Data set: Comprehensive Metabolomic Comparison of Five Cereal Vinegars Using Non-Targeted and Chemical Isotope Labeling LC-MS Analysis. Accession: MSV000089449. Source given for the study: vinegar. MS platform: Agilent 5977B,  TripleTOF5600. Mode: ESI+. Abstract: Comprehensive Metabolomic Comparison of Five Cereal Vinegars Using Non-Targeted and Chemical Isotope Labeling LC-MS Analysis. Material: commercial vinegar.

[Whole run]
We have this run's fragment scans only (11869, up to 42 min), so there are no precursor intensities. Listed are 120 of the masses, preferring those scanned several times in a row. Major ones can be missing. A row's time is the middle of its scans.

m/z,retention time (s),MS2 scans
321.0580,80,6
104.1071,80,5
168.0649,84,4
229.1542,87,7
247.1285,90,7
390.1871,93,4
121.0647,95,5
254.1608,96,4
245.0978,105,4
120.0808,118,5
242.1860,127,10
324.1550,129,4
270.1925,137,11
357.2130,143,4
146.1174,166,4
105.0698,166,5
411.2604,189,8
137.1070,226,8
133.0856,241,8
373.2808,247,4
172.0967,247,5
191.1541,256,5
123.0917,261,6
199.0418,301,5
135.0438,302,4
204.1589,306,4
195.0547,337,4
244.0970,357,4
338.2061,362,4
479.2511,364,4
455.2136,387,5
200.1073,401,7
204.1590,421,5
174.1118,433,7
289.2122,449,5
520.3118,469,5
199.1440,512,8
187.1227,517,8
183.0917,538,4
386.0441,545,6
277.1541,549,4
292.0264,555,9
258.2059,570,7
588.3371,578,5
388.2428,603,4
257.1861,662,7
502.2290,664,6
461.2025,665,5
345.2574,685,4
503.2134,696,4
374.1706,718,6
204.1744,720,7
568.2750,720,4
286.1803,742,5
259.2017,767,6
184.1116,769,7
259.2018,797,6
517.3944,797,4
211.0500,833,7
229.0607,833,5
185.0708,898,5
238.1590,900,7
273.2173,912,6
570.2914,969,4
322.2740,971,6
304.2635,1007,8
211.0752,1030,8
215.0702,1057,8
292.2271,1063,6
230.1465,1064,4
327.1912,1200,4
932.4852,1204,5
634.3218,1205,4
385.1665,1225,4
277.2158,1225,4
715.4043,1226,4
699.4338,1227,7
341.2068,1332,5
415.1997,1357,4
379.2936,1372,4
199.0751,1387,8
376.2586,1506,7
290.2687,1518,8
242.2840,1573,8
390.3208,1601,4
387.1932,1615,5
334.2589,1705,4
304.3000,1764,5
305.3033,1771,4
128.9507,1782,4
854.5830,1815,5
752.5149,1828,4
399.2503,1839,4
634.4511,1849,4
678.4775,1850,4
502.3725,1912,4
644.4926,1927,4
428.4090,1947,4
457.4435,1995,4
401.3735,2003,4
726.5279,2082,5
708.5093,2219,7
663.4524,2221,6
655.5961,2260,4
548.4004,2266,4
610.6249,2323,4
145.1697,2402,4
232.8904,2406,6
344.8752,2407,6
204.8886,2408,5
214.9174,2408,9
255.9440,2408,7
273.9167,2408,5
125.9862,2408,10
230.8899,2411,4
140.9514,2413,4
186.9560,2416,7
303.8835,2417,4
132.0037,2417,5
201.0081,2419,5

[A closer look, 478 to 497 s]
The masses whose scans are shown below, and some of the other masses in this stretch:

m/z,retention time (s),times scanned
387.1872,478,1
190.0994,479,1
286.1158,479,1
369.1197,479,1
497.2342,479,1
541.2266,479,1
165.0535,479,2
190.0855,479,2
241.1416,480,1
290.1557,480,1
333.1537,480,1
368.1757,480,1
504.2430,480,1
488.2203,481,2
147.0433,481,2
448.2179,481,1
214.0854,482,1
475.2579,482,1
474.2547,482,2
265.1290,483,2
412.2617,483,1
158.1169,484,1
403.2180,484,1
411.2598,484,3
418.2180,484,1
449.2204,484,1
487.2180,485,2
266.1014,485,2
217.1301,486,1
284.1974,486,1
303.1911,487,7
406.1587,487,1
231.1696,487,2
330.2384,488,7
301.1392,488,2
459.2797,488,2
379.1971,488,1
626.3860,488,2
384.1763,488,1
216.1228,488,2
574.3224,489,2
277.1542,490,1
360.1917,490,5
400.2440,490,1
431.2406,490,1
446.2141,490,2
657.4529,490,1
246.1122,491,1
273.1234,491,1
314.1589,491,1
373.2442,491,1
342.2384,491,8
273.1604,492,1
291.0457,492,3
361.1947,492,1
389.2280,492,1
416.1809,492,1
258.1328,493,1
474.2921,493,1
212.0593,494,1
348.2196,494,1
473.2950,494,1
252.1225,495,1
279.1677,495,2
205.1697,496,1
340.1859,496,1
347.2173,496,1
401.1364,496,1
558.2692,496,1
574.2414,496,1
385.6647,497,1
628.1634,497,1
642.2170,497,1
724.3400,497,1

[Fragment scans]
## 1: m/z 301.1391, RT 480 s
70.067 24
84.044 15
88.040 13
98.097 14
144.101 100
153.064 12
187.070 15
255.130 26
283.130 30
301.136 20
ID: C13H21N2O6+; most likely C13H20N2O6 as [M+H]+. No structure assigned. Likely class: Carboxylic acids and derivatives.
Peak formulas, by exact mass:
- 84.044 C4H6NO+
- 88.040 C3H6NO2+
- 98.097 C6H12N+
- 144.101 C7H14NO2+
- 283.130 C13H19N2O5+ (H2O lost)
- 301.136 C13H21N2O6+ precursor

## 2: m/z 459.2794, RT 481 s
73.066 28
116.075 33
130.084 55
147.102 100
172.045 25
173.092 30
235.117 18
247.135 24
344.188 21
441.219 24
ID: Best ion formula, uncertain: C20H43O11+. This scan alone may not settle the call.

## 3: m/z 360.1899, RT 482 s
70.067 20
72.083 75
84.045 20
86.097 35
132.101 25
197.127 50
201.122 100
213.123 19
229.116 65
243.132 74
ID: [M+H]+ of C19H25N3O4; a weak lead is Pro-Pro-Phe, O=C(O)C(Cc1ccccc1)NC(=O)C1CCCN1C(=O)C1CCCN1 or something close to it. Likely class: Polypeptides. This scan alone may not settle the call.
Structure candidates for C19H25N3O4 [M+H]+, most likely first:
- Pro-Pro-Phe, O=C(O)C(Cc1ccccc1)NC(=O)C1CCCN1C(=O)C1CCCN1: 36%
- none of these: 64%
Peak formulas, by exact mass:
- 84.045 C4H6NO+
- 86.097 C5H12N+
- 132.101 C6H14NO2+
- 201.122 C9H17N2O3+
- 213.123 C10H17N2O3+
- 243.132 C11H19N2O4+

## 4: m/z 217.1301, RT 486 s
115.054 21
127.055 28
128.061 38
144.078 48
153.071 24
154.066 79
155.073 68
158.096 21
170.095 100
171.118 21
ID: Best ion formula, uncertain: C8H17N4O3+. Possibly formed in the source. Some main peaks are unassigned, so the spectrum may be mixed.

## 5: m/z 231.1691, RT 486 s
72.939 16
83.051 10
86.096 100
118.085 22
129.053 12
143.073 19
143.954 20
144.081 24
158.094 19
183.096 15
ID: C11H23N2O3+; most likely C11H22N2O3 as [M+H]+. No structure assigned.

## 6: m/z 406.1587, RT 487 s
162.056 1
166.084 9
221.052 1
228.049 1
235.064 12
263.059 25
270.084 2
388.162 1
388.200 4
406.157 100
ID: Best ion formula, uncertain: C17H25N3NaO7+. Another ion of the same compound would help confirm this.

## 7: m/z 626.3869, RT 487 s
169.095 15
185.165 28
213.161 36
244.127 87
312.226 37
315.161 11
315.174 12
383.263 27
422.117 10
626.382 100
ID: No formula scored well. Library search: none.

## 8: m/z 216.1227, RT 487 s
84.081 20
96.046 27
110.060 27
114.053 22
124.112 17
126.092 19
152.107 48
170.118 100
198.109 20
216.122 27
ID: C10H18NO4+; most likely C10H17NO4 as [M+H]+. No structure assigned.
Peak formulas, by exact mass:
- 84.081 C5H10N+
- 110.060 C6H8NO+
- 124.112 C8H14N+ (C2H4O4 lost)
- 126.092 C7H12NO+ (C3H6O3 lost)
- 152.107 C9H14NO+ (CH2O2 + H2O lost)
- 170.118 C9H16NO2+ (CH2O2 lost)
- 216.122 C10H18NO4+ precursor

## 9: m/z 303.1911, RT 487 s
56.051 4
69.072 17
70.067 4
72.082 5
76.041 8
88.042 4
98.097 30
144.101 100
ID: C14H27N2O5+; most likely C14H26N2O5 as [M+H]+. No structure assigned. Likely class: Carboxylic acids and derivatives.
Peak formulas, by exact mass:
- 98.097 C6H12N+
- 144.101 C7H14NO2+

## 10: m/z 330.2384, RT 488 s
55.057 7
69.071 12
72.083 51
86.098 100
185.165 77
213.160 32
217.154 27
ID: [M+H]+ of C16H31N3O4; a weak lead is Val-Val-Ile, CCC(C)C(NC(=O)C(NC(=O)C(N)C(C)C)C(C)C)C(=O)O or something close to it.
Structure candidates for C16H31N3O4 [M+H]+, most likely first:
- Val-Val-Ile, CCC(C)C(NC(=O)C(NC(=O)C(N)C(C)C)C(C)C)C(=O)O: 10%
- Val-Ile-Val, CCC(C)C(NC(=O)C(N)C(C)C)C(=O)NC(C(=O)O)C(C)C: 10%
- none of these: 80%
Peak formulas, by exact mass:
- 69.071 C5H9+
- 86.098 C5H12N+
- 185.165 C10H21N2O+
- 213.160 C11H21N2O2+
- 217.154 C10H21N2O3+

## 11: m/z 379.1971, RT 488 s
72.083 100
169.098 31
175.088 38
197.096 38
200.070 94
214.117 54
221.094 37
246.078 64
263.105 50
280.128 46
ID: Ion formula C18H27N4O5+; adduct and structure open. Likely class: Polypeptides.
Peak formulas, by exact mass:
- 169.098 C8H13N2O2+
- 175.088 C10H11N2O+
- 197.096 C14H13O+
- 200.070 C12H10NO2+
- 214.117 C9H16N3O3+
- 221.094 C11H13N2O3+
- 280.128 C13H18N3O4+ (C5H9NO lost)

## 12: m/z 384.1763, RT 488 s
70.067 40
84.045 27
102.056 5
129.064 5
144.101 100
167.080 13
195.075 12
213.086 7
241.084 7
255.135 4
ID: Best ion formula, uncertain: C17H26N3O7+.
Peak formulas, by exact mass:
- 84.045 C4H6NO+
- 102.056 C4H8NO2+
- 144.101 C7H14NO2+
- 213.086 C9H13N2O4+
- 255.135 C12H19N2O4+

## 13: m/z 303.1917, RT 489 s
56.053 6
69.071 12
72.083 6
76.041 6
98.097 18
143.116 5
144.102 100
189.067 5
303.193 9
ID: Low-mass fragments fit 98.097 C6H12N+, 76.041 C2H6NO2+. Formula candidates: C14H27N2O5+, score 0.09. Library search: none.

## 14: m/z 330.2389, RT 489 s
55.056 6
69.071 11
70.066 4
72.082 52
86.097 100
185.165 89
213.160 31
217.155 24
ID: [M+H]+ of C16H31N3O4; a weak lead is Val-Val-Ile, CCC(C)C(NC(=O)C(NC(=O)C(N)C(C)C)C(C)C)C(=O)O or something close to it.
Structure candidates for C16H31N3O4 [M+H]+, most likely first:
- Val-Val-Ile, CCC(C)C(NC(=O)C(NC(=O)C(N)C(C)C)C(C)C)C(=O)O: 10%
- Val-Ile-Val, CCC(C)C(NC(=O)C(N)C(C)C)C(=O)NC(C(=O)O)C(C)C: 10%
- none of these: 80%
Peak formulas, by exact mass:
- 69.071 C5H9+
- 70.066 C4H8N+
- 86.097 C5H12N+
- 185.165 C10H21N2O+
- 213.160 C11H21N2O2+
- 217.155 C10H21N2O3+

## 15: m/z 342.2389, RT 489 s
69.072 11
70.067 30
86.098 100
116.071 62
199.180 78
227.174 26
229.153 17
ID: [M+H]+ of C17H31N3O4; a weak lead is Ile-Ile-Pro, CCC(C)C(N)C(=O)NC(C(=O)N1CCCC1C(=O)O)C(C)CC or something close to it. Likely class: Carboxylic acids and derivatives.
Structure candidates for C17H31N3O4 [M+H]+, most likely first:
- Ile-Ile-Pro, CCC(C)C(N)C(=O)NC(C(=O)N1CCCC1C(=O)O)C(C)CC: 13%
- Ile-Leu-Pro, CCC(C)C(N)C(=O)NC(CC(C)C)C(=O)N1CCCC1C(=O)O: 8%
- Leu-Ile-Pro, CCC(C)C(NC(=O)C(N)CC(C)C)C(=O)N1CCCC1C(=O)O: 5%
- Leu-Leu-Pro, CC(C)CC(N)C(=O)NC(CC(C)C)C(=O)N1CCCC1C(=O)O: 5%
- none of these: 69%
Peak formulas, by exact mass:
- 86.098 C5H12N+
- 116.071 C5H10NO2+
- 199.180 C11H23N2O+
- 227.174 C12H23N2O2+

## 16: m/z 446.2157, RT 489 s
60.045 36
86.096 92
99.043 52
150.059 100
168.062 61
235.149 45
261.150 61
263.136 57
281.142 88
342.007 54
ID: Low-mass fragments fit 86.096 C5H12N+, 60.045 C2H6NO+. No formula scored well. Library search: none.

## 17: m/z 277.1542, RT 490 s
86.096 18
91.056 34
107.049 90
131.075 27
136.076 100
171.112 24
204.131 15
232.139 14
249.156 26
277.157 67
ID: Tentative: Cyclo(Tyr-Leu) (C15H20N2O3, [M+H]+), CC(C)CC1NC(=O)C(Cc2ccc(O)cc2)NC1=O, or a close isomer. (Organic acids and derivatives > Carboxylic acids and derivatives).
Peak formulas, by exact mass:
- 86.096 C5H12N+
- 91.056 C7H7+
- 107.049 C7H7O+
- 136.076 C8H10NO+
- 171.112 C8H15N2O2+
- 277.157 C15H21N2O3+ precursor

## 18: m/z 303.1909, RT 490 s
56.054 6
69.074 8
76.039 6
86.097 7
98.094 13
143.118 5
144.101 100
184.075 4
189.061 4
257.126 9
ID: Low-mass fragments fit 86.097 C5H12N+, 76.039 C2H6NO2+. No formula scored well. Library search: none.

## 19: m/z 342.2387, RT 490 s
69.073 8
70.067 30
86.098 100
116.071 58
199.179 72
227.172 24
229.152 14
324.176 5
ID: Low-mass fragments fit 116.071 C5H10NO2+, 86.098 C5H12N+. No formula scored well. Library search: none.

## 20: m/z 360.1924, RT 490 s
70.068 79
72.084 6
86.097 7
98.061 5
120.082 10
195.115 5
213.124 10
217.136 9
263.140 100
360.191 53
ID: Low-mass fragments fit 98.061 C5H8NO+, 86.097 C5H12N+. No formula scored well. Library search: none.

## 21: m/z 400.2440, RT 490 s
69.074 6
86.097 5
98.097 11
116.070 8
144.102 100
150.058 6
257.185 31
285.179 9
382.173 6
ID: C19H34N3O6+; most likely C19H33N3O6 as [M+H]+. No structure assigned. Likely class: Carboxylic acids and derivatives.
Peak formulas, by exact mass:
- 86.097 C5H12N+
- 98.097 C6H12N+
- 116.070 C5H10NO2+
- 144.102 C7H14NO2+
- 257.185 C13H25N2O3+
- 285.179 C14H25N2O4+

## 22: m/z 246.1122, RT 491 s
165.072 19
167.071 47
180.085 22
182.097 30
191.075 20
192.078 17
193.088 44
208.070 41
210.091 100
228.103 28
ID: Ion formula C14H16NO3+; adduct and structure open.
Peak formulas, by exact mass:
- 167.071 C9H11O3+ (C5H5N lost)
- 182.097 C13H12N+ (CH2O2 + H2O lost)
- 210.091 C14H12NO+ (2 H2O lost)
- 228.103 C14H14NO2+ (H2O lost)

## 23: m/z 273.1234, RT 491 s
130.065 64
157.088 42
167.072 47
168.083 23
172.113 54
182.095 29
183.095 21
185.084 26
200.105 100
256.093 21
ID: C15H17N2O3+; most likely C15H16N2O3 as [M+H]+. No structure assigned.
Peak formulas, by exact mass:
- 130.065 C9H8N+
- 172.113 C12H14N+
- 182.095 C13H12N+ (C2H5NO3 lost)

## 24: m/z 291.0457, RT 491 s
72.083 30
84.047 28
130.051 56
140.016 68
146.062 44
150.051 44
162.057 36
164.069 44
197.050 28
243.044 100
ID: Precursor loses CH4S to 243.044. No formula scored well. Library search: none.

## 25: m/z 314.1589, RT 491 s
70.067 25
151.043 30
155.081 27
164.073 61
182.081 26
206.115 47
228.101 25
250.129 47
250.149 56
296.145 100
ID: No formula scored well. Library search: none.

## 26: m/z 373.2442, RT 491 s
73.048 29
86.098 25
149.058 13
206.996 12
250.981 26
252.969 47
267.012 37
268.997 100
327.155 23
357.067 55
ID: Low-mass fragments fit 86.098 C5H12N+. No formula scored well. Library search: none.

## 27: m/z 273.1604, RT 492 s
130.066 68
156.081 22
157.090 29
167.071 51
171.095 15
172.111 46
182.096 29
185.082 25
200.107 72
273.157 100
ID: Low-mass fragments fit 156.081 C11H10N+, 130.066 C9H8N+. No formula scored well. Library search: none.

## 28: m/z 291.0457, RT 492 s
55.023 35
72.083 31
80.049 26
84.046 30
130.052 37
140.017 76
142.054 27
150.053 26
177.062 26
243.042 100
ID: Best ion formula, uncertain: C10H15N2O4S2+.
Peak formulas, by exact mass:
- 80.049 C5H6N+
- 140.017 C6H6NOS+
- 243.042 C9H11N2O4S+ (CH4S lost)

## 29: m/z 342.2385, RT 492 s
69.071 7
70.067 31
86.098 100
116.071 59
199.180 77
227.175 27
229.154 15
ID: [M+H]+ of C17H31N3O4; a weak lead is Ile-Ile-Pro, CCC(C)C(N)C(=O)NC(C(=O)N1CCCC1C(=O)O)C(C)CC or something close to it. Likely class: Carboxylic acids and derivatives.
Structure candidates for C17H31N3O4 [M+H]+, most likely first:
- Ile-Ile-Pro, CCC(C)C(N)C(=O)NC(C(=O)N1CCCC1C(=O)O)C(C)CC: 13%
- Ile-Leu-Pro, CCC(C)C(N)C(=O)NC(CC(C)C)C(=O)N1CCCC1C(=O)O: 8%
- Leu-Ile-Pro, CCC(C)C(NC(=O)C(N)CC(C)C)C(=O)N1CCCC1C(=O)O: 5%
- Leu-Leu-Pro, CC(C)CC(N)C(=O)NC(CC(C)C)C(=O)N1CCCC1C(=O)O: 5%
- none of these: 69%
Peak formulas, by exact mass:
- 69.071 C5H9+
- 86.098 C5H12N+
- 116.071 C5H10NO2+
- 199.180 C11H23N2O+
- 227.175 C12H23N2O2+
- 229.154 C11H21N2O3+

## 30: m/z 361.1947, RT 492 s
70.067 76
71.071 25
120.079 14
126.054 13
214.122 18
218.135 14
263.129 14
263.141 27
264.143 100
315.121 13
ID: Ion formula C19H26N3O4+; adduct and structure open. What was isolated is the M+1 isotope of that ion.

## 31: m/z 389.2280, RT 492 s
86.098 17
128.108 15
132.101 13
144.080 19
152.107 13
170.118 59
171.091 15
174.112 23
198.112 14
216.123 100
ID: Formula candidates: C18H33N2O7+, score 0.25. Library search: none.

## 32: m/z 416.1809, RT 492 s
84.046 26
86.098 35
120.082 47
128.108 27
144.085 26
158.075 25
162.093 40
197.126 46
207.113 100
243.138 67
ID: Low-mass fragments fit 128.108 C7H14NO+, 86.098 C5H12N+. No formula scored well. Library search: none.

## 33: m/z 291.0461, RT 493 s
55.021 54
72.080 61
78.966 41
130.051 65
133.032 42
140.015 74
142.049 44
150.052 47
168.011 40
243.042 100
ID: Precursor loses CH4S to 243.042. Low-mass fragments fit 130.051 C5H8NO3+, 72.080 C4H10N+. No formula scored well. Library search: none.

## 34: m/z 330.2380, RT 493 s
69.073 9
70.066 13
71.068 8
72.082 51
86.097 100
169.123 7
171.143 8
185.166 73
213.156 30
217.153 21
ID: C16H32N3O4+; most likely C16H31N3O4 as [M+H]+. No structure assigned.
Structure candidates for C16H31N3O4 [M+H]+, most likely first:
- Leu-Val-Val, CC(C)CC(N)C(=O)NC(C(=O)NC(C(=O)O)C(C)C)C(C)C: 11%
- Ile-Val-Val, CCC(C)C(N)C(=O)NC(C(=O)NC(C(=O)O)C(C)C)C(C)C: 5%
- Val-Ile-Val, CCC(C)C(NC(=O)C(N)C(C)C)C(=O)NC(C(=O)O)C(C)C: 5%
- Val-Leu-Val, CC(C)CC(NC(=O)C(N)C(C)C)C(=O)NC(C(=O)O)C(C)C: 3%
- none of these: 76%
Peak formulas, by exact mass:
- 70.066 C4H8N+
- 72.082 C4H10N+
- 86.097 C5H12N+
- 169.123 C10H17O2+
- 185.166 C10H21N2O+
- 217.153 C10H21N2O3+

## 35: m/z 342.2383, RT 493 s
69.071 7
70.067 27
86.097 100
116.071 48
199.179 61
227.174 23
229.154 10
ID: [M+H]+ of C17H31N3O4; a weak lead is Ile-Ile-Pro, CCC(C)C(N)C(=O)NC(C(=O)N1CCCC1C(=O)O)C(C)CC or something close to it. Likely class: Carboxylic acids and derivatives.
Structure candidates for C17H31N3O4 [M+H]+, most likely first:
- Ile-Ile-Pro, CCC(C)C(N)C(=O)NC(C(=O)N1CCCC1C(=O)O)C(C)CC: 13%
- Ile-Leu-Pro, CCC(C)C(N)C(=O)NC(CC(C)C)C(=O)N1CCCC1C(=O)O: 8%
- Leu-Ile-Pro, CCC(C)C(NC(=O)C(N)CC(C)C)C(=O)N1CCCC1C(=O)O: 5%
- Leu-Leu-Pro, CC(C)CC(N)C(=O)NC(CC(C)C)C(=O)N1CCCC1C(=O)O: 5%
- none of these: 69%
Peak formulas, by exact mass:
- 69.071 C5H9+
- 86.097 C5H12N+
- 116.071 C5H10NO2+
- 199.179 C11H23N2O+
- 227.174 C12H23N2O2+
- 229.154 C11H21N2O3+

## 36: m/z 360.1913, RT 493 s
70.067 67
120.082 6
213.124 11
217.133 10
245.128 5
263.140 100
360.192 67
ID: [M+H]+ of C19H25N3O4; a weak lead is Pro-Pro-Phe, O=C(O)C(Cc1ccccc1)NC(=O)C1CCCN1C(=O)C1CCCN1 or something close to it. Likely class: Polypeptides.
Peak formulas, by exact mass:
- 213.124 C10H17N2O3+
- 217.133 C13H17N2O+
- 245.128 C14H17N2O2+
- 263.140 C14H19N2O3+ (C5H7NO lost)
- 360.192 C19H26N3O4+ precursor

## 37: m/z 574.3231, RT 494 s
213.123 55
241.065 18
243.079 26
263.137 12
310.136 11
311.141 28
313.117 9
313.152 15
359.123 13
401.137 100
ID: Best ion formula, uncertain: C29H44N5O7+.
Peak formulas, by exact mass:
- 213.123 C10H17N2O3+
- 359.123 C18H19N2O6+
- 401.137 C20H21N2O7+

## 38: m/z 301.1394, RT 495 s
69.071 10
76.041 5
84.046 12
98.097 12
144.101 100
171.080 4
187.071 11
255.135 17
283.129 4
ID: Ion formula C13H21N2O6+; adduct and structure open. Likely class: Carboxylic acids and derivatives.
Peak formulas, by exact mass:
- 69.071 C5H9+
- 76.041 C2H6NO2+
- 84.046 C4H6NO+
- 98.097 C6H12N+
- 144.101 C7H14NO2+
- 171.080 C12H11O+
- 187.071 C7H11N2O4+
- 255.135 C12H19N2O4+ (CH2O2 lost)
- 283.129 C13H19N2O5+ (H2O lost)

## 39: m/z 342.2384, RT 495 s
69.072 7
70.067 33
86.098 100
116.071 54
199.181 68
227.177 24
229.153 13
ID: Ion formula C17H32N3O4+; adduct and structure open. Likely class: Carboxylic acids and derivatives.
Peak formulas, by exact mass:
- 116.071 C5H10NO2+
- 199.181 C11H23N2O+
- 227.177 C12H23N2O2+
- 229.153 C11H21N2O3+

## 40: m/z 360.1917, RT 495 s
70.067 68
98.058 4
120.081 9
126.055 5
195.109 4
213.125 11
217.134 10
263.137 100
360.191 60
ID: [M+H]+ of C19H25N3O4; a weak lead is Pro-Pro-Phe, O=C(O)C(Cc1ccccc1)NC(=O)C1CCCN1C(=O)C1CCCN1 or something close to it. Likely class: Polypeptides.
Peak formulas, by exact mass:
- 120.081 C8H10N+
- 126.055 C6H8NO2+
- 213.125 C10H17N2O3+
- 217.134 C13H17N2O+
- 263.137 C14H19N2O3+ (C5H7NO lost)
- 360.191 C19H26N3O4+ precursor

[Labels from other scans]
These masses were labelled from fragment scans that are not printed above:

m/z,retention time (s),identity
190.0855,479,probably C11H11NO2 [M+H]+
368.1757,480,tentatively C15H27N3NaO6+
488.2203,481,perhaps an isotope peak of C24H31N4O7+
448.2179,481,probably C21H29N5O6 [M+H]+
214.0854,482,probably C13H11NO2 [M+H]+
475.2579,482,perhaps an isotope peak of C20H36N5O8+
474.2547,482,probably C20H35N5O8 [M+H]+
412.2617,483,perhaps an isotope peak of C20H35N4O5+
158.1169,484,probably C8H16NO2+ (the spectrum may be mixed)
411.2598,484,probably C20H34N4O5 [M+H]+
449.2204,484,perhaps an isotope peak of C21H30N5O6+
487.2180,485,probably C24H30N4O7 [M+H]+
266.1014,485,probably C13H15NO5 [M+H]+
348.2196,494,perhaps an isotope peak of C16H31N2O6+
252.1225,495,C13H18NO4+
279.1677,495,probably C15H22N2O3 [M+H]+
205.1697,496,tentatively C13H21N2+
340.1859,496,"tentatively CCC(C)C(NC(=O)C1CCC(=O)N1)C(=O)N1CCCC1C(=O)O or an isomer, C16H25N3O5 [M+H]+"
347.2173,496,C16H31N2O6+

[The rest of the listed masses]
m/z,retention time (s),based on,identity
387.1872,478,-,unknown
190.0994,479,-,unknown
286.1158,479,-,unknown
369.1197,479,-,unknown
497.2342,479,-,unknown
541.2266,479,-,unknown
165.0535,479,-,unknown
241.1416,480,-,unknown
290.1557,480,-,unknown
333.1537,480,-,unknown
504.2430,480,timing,probably [M+NH4]+ of the molecule that gives 487.2180 (C24H30N4O7)
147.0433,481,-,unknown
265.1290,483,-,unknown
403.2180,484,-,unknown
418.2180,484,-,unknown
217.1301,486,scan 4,tentatively C8H17N4O3+ (the spectrum may be mixed)
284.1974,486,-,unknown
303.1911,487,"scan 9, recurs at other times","probably C14H26N2O5 [M+H]+ (perhaps background, or a peak's tail)"
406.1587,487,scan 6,tentatively C17H25N3NaO7+
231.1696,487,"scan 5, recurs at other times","probably C11H22N2O3 [M+H]+ (perhaps background, or a peak's tail)"
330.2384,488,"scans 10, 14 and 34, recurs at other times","tentatively Val-Val-Ile or an isomer, C16H31N3O4 [M+H]+ (perhaps background, or a peak's tail)"
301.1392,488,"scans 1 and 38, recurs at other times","probably C13H20N2O6 [M+H]+ (perhaps background, or a peak's tail)"
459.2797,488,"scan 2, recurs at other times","tentatively C20H43O11+ (perhaps background, or a peak's tail)"
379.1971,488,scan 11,C18H27N4O5+
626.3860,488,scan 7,unknown
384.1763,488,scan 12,tentatively C17H26N3O7+
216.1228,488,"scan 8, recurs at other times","probably C10H17NO4 [M+H]+ (perhaps background, or a peak's tail)"
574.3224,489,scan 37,tentatively C29H44N5O7+
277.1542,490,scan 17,"tentatively Cyclo(Tyr-Leu) or an isomer, C15H20N2O3 [M+H]+"
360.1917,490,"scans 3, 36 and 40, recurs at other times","tentatively Pro-Pro-Phe or an isomer, C19H25N3O4 [M+H]+ (perhaps background, or a peak's tail)"
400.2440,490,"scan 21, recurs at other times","probably C19H33N3O6 [M+H]+ (perhaps background, or a peak's tail)"
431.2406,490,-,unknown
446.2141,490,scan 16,unknown
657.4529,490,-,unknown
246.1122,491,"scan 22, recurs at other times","C14H16NO3+ (perhaps background, or a peak's tail)"
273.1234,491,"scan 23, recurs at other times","probably C15H16N2O3 [M+H]+ (perhaps background, or a peak's tail)"
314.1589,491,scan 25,unknown
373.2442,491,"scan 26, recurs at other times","unknown (perhaps background, or a peak's tail)"
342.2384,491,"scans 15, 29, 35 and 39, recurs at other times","tentatively Ile-Ile-Pro or an isomer, C17H31N3O4 [M+H]+ (perhaps background, or a peak's tail)"
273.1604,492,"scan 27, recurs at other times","unknown (perhaps background, or a peak's tail)"
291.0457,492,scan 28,tentatively C10H15N2O4S2+
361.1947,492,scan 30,perhaps an isotope peak of C19H26N3O4+
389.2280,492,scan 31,unknown
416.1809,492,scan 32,unknown
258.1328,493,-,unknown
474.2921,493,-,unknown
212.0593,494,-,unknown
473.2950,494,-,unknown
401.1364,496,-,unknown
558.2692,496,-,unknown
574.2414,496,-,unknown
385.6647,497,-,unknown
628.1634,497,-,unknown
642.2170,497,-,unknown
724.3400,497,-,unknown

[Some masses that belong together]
- At 485 s, 2 masses probably come from one molecule, C24H30N4O7: 487.2180 [M+H]+ and 504.2430 [M+NH4]+.